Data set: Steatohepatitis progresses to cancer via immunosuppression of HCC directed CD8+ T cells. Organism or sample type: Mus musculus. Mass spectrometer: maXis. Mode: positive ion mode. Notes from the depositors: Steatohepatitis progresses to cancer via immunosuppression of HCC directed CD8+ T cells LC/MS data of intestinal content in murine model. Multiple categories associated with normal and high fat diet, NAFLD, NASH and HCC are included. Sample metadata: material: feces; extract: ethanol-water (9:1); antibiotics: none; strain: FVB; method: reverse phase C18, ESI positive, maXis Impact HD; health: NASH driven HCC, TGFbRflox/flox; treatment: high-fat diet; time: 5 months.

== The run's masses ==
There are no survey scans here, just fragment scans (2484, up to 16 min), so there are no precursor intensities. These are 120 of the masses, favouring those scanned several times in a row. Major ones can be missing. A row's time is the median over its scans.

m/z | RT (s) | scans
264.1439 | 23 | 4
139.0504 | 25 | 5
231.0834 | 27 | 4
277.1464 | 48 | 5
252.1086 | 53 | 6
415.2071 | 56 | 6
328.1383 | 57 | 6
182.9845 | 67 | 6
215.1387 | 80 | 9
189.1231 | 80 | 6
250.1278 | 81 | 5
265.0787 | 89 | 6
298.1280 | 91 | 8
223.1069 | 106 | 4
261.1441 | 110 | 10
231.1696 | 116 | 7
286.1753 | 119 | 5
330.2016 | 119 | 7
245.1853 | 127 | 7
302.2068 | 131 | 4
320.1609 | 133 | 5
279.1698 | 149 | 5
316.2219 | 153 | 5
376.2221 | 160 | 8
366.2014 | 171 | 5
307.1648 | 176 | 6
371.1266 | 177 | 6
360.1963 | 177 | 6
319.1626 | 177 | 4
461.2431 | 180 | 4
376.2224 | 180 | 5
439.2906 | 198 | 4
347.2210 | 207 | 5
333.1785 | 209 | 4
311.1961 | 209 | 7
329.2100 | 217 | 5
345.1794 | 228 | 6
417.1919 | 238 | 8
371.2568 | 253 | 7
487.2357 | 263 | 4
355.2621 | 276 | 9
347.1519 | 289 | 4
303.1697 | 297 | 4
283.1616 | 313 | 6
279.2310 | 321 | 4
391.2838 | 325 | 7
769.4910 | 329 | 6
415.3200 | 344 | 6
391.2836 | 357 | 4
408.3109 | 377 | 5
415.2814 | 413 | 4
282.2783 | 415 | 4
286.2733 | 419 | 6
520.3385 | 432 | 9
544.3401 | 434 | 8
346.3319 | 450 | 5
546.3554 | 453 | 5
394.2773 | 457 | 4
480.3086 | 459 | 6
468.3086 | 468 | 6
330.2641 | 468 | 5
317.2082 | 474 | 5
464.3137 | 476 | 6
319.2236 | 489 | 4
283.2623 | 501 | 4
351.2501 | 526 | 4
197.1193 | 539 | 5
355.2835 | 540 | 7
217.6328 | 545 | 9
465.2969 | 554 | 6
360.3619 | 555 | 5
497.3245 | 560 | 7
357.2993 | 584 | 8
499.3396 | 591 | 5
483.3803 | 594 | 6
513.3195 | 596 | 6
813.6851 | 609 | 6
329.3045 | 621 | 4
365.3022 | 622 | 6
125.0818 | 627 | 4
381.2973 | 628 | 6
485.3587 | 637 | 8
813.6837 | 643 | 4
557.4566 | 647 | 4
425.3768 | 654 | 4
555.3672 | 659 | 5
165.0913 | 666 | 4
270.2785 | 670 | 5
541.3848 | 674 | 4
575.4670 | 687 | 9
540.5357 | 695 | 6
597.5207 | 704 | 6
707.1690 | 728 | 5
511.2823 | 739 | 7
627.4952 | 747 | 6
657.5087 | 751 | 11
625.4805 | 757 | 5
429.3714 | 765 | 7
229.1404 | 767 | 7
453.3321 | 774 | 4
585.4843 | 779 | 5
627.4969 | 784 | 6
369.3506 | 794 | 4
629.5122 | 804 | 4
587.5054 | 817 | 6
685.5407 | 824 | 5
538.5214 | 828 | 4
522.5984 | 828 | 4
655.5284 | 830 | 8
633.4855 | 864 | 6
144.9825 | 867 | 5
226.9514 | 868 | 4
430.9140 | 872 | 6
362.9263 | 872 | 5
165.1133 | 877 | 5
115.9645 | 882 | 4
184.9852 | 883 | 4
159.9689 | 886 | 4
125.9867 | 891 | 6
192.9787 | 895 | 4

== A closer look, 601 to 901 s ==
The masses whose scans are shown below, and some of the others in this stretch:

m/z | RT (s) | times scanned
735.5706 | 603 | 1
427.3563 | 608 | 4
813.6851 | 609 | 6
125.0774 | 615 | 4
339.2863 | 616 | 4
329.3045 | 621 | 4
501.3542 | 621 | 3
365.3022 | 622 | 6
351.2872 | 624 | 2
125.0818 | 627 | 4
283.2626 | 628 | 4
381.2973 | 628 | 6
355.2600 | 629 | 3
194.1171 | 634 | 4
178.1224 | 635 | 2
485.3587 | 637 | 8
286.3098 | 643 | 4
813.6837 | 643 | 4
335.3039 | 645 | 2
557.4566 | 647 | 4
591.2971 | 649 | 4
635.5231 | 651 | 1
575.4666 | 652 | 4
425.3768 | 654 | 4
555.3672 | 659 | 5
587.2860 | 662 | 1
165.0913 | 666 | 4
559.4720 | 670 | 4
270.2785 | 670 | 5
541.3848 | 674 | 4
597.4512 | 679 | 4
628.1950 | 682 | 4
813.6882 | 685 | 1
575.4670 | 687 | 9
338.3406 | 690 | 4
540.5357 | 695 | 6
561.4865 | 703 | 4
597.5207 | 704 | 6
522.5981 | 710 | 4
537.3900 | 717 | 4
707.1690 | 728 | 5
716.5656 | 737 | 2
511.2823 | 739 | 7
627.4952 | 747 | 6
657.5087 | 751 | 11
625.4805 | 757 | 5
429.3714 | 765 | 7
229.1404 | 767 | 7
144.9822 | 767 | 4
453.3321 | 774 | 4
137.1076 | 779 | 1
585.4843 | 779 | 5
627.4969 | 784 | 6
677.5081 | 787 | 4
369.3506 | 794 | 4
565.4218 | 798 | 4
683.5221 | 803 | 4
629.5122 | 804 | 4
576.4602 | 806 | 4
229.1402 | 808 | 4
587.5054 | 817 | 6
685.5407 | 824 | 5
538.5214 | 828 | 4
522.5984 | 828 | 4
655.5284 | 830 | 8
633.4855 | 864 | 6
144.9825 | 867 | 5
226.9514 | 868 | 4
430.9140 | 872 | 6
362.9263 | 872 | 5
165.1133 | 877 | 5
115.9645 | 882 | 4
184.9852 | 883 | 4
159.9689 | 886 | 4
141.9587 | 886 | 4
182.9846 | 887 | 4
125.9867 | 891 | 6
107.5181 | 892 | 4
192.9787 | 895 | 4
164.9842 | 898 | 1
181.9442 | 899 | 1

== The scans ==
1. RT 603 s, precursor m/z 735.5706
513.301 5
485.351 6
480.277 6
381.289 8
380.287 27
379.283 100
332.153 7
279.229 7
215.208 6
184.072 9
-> Tentative composition C42H80NaO8+. A better scan would help confirm this. Confidence 0.79.
Annotated peaks:
279.229: C16H32NaO2+

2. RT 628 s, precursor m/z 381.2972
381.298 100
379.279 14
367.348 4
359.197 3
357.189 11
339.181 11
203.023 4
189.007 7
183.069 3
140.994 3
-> Tentative composition C21H42NaO4+. A better scan would help confirm this.

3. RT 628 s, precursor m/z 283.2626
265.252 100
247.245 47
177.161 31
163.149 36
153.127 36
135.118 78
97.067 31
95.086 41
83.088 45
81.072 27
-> The ion is C18H35O2+.

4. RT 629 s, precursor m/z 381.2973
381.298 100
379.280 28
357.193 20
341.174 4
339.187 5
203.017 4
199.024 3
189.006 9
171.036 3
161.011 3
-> Tentative composition C21H42NaO4+. A better scan would help confirm this.

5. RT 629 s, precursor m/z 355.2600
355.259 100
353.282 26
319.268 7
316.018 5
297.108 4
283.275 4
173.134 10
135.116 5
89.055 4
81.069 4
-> Tentative composition C22H36NaO2+. This ion alone may not settle the call.

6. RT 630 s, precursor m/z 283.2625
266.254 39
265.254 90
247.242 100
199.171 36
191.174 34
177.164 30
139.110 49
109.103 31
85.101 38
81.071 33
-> The ion is C18H35O2+.

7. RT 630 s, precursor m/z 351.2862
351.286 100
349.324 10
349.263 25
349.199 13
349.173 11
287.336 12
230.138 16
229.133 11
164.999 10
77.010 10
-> Tentative composition C20H40NaO3+. This ion alone may not settle the call.

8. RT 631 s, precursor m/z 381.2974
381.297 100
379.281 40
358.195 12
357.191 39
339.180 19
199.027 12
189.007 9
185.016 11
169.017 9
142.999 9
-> Tentative composition C21H42NaO4+. A better scan would help confirm this.

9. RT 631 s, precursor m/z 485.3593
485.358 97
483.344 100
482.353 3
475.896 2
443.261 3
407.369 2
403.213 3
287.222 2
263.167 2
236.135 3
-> Tentative composition C29H50NaO4+. This ion alone may not settle the call.

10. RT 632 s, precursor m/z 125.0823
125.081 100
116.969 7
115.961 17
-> Tentative composition C5H9N4+. A better scan would help confirm this.

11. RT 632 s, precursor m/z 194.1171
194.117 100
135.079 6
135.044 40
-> The ion is C11H16NO2+. A better scan would help confirm this. Confidence 0.97.
Annotated peaks:
135.044: C8H7O2+ loss of C3H9N
194.117: C11H16NO2+ precursor

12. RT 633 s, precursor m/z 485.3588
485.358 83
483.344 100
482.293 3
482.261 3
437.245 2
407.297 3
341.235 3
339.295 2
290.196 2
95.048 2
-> Tentative composition C29H50NaO4+. This ion alone may not settle the call.

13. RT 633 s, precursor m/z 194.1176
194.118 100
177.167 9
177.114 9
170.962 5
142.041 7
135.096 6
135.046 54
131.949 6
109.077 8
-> The ion is C11H16NO2+. A better scan would help confirm this.

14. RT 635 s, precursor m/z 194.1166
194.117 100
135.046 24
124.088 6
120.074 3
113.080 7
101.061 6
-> The ion is C11H16NO2+. A better scan would help confirm this.

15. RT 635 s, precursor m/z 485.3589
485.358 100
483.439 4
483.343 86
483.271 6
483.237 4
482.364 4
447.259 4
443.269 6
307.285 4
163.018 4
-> Tentative composition C29H50NaO4+.

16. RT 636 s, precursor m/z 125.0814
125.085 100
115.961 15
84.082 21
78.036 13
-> Tentative composition C5H9N4+. A better scan would help confirm this.

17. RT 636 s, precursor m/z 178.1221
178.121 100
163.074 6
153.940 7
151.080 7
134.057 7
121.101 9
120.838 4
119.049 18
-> The ion is C11H16NO+.

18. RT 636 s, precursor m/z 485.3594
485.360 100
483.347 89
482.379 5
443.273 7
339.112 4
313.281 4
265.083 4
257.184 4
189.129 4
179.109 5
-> Tentative composition C29H50NaO4+. This ion alone may not settle the call.

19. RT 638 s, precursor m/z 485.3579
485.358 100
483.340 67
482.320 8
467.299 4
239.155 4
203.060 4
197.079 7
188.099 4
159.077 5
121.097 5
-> By mass alone: 159.077 C6H11N2O3+, 121.097 C4H13N2O2+.

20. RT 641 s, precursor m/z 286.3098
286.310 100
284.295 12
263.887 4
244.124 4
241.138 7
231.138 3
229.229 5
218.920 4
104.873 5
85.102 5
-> Tentative composition C18H40NO+.

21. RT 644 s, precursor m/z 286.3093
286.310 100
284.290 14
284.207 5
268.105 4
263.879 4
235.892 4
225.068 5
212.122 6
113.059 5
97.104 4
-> Tentative composition C18H40NO+. A better scan would help confirm this.

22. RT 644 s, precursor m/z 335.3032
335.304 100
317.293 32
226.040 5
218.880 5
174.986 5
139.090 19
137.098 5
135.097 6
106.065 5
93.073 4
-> Tentative composition C21H39N2O+. A better scan would help confirm this.

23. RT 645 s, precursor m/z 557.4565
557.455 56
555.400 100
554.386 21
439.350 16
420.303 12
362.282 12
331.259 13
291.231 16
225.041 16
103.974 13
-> Tentative composition C36H61O4+. A better scan would help confirm this. Some main peaks are unassigned, so the spectrum may be mixed.

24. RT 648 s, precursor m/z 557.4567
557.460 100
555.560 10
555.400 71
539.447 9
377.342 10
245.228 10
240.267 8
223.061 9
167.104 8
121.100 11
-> Precursor loses H2O to 539.447.

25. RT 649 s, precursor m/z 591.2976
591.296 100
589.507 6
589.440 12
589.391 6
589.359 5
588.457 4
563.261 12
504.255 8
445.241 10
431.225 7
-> Precursor loses C6H10O4 to 445.241.

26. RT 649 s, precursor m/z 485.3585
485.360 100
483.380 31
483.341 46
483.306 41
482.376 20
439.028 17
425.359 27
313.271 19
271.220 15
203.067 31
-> Tentative composition C29H50NaO4+. This ion alone may not settle the call.

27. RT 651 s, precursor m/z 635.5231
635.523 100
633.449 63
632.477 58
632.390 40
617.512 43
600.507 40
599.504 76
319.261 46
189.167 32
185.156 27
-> The ion is C39H71O6+. Some main peaks are unassigned, so the spectrum may be mixed.

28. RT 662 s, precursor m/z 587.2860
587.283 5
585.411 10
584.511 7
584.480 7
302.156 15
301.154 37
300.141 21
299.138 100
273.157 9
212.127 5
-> Tentative composition C33H39N4O6+. Confidence 0.73.
Candidates for C33H38N4O6 [M+H]+, with the chance of each:
C=CC1=C(C)C(=O)NC1=Cc1[nH]c(Cc2[nH]c(CC3=NC(=O)C(CC)=C3C)c(C)c2CCC(=O)O)c(CCC(=O)O)c1C: 0.42
none of these: 0.58
Annotated peaks:
299.138: C17H19N2O3+
301.154: C17H21N2O3+
587.283: C33H39N4O6+ precursor

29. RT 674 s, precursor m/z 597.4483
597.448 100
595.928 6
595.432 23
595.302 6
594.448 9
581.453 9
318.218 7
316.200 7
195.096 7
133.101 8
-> Tentative composition C38H61O5+. A better scan would help confirm this.

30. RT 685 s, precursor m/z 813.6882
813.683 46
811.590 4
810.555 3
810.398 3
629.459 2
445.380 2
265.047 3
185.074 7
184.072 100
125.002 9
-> [M+H]+ of SM 42:2;O2, C47H93N2O6P. Confidence 0.91.
Annotated peaks:
184.072: C5H15NO4P+
813.683: C47H94N2O6P+ precursor

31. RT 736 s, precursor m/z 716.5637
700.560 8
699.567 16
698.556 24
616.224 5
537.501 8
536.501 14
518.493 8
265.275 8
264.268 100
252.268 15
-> C40H78NO9+; most likely C40H77NO9 as [M+H]+. No structure assigned. Confidence 0.95.
Annotated peaks:
252.268: C17H34N+
264.268: C18H34N+
518.493: C34H64NO2+
537.501: C38H65O+
698.556: C40H76NO8+ loss of H2O

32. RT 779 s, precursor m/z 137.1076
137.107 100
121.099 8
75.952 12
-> Tentative composition C8H13N2+. May be an in-source fragment.

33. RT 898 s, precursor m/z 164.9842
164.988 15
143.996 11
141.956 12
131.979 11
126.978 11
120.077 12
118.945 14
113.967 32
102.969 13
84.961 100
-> Likely inorganic or metal-containing ion. Confidence 0.65.

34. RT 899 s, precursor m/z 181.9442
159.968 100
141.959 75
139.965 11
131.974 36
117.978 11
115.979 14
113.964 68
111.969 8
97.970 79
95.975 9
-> Likely inorganic or metal-containing ion. Confidence 0.80.

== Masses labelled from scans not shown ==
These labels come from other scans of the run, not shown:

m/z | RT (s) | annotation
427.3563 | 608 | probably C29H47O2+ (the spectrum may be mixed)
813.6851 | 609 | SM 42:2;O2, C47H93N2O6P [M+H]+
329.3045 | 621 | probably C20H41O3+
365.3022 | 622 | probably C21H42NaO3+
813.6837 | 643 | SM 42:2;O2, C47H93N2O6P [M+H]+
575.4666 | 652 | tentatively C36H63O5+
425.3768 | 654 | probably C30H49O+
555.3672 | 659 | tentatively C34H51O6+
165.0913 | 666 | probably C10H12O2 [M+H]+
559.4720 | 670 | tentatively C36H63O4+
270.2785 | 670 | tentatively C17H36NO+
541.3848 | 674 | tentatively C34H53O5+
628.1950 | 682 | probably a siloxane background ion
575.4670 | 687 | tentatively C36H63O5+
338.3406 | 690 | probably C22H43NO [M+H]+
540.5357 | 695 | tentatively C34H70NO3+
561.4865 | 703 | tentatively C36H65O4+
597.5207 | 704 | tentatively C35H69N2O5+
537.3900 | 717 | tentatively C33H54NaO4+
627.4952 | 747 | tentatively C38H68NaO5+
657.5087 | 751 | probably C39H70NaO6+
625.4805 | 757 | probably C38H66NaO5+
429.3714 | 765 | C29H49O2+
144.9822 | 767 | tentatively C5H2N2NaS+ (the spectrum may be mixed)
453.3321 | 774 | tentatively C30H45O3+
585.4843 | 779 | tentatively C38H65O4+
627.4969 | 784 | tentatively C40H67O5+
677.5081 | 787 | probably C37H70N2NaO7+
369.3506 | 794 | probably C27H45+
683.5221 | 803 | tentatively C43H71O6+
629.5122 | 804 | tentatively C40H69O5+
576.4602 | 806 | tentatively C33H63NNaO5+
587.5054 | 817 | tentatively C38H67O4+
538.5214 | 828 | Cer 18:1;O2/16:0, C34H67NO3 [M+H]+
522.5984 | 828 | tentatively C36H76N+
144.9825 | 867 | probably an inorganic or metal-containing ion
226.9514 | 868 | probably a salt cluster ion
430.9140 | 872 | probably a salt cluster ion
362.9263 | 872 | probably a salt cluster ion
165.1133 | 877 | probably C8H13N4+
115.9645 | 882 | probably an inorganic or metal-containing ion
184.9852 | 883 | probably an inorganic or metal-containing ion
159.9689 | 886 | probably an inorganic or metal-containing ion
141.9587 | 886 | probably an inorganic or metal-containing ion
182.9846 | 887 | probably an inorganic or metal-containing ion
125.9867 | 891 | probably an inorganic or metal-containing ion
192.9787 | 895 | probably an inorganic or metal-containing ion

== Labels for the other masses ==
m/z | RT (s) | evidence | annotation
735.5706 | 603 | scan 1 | tentatively C42H80NaO8+
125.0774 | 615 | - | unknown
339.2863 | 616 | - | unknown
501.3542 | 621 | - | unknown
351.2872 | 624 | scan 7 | tentatively C20H40NaO3+
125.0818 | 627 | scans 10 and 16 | tentatively C5H9N4+
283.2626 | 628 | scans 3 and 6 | probably C18H35O2+
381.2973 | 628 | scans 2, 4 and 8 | tentatively C21H42NaO4+
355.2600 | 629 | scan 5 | tentatively C22H36NaO2+
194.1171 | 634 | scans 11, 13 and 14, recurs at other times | probably C11H16NO2+ (perhaps background, or a peak's tail)
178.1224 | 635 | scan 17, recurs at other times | probably C11H16NO+ (perhaps background, or a peak's tail)
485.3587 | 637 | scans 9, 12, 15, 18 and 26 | tentatively C29H50NaO4+
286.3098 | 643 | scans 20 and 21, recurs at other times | tentatively C18H40NO+ (perhaps background, or a peak's tail)
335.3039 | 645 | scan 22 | tentatively C21H39N2O+
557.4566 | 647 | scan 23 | tentatively C36H61O4+ (the spectrum may be mixed)
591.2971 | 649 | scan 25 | unknown
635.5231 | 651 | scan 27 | probably C39H71O6+ (the spectrum may be mixed)
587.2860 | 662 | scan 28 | tentatively C33H39N4O6+
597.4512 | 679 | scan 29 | tentatively C38H61O5+
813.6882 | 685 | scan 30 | SM 42:2;O2, C47H93N2O6P [M+H]+
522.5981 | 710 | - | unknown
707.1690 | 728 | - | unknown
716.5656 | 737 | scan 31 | probably C40H77NO9 [M+H]+
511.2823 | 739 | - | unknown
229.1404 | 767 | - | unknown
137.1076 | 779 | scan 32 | tentatively C8H13N2+
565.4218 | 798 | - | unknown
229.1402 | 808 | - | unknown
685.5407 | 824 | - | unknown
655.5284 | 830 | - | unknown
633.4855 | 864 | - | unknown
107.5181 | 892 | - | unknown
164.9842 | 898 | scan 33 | probably an inorganic or metal-containing ion
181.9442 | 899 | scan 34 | probably an inorganic or metal-containing ion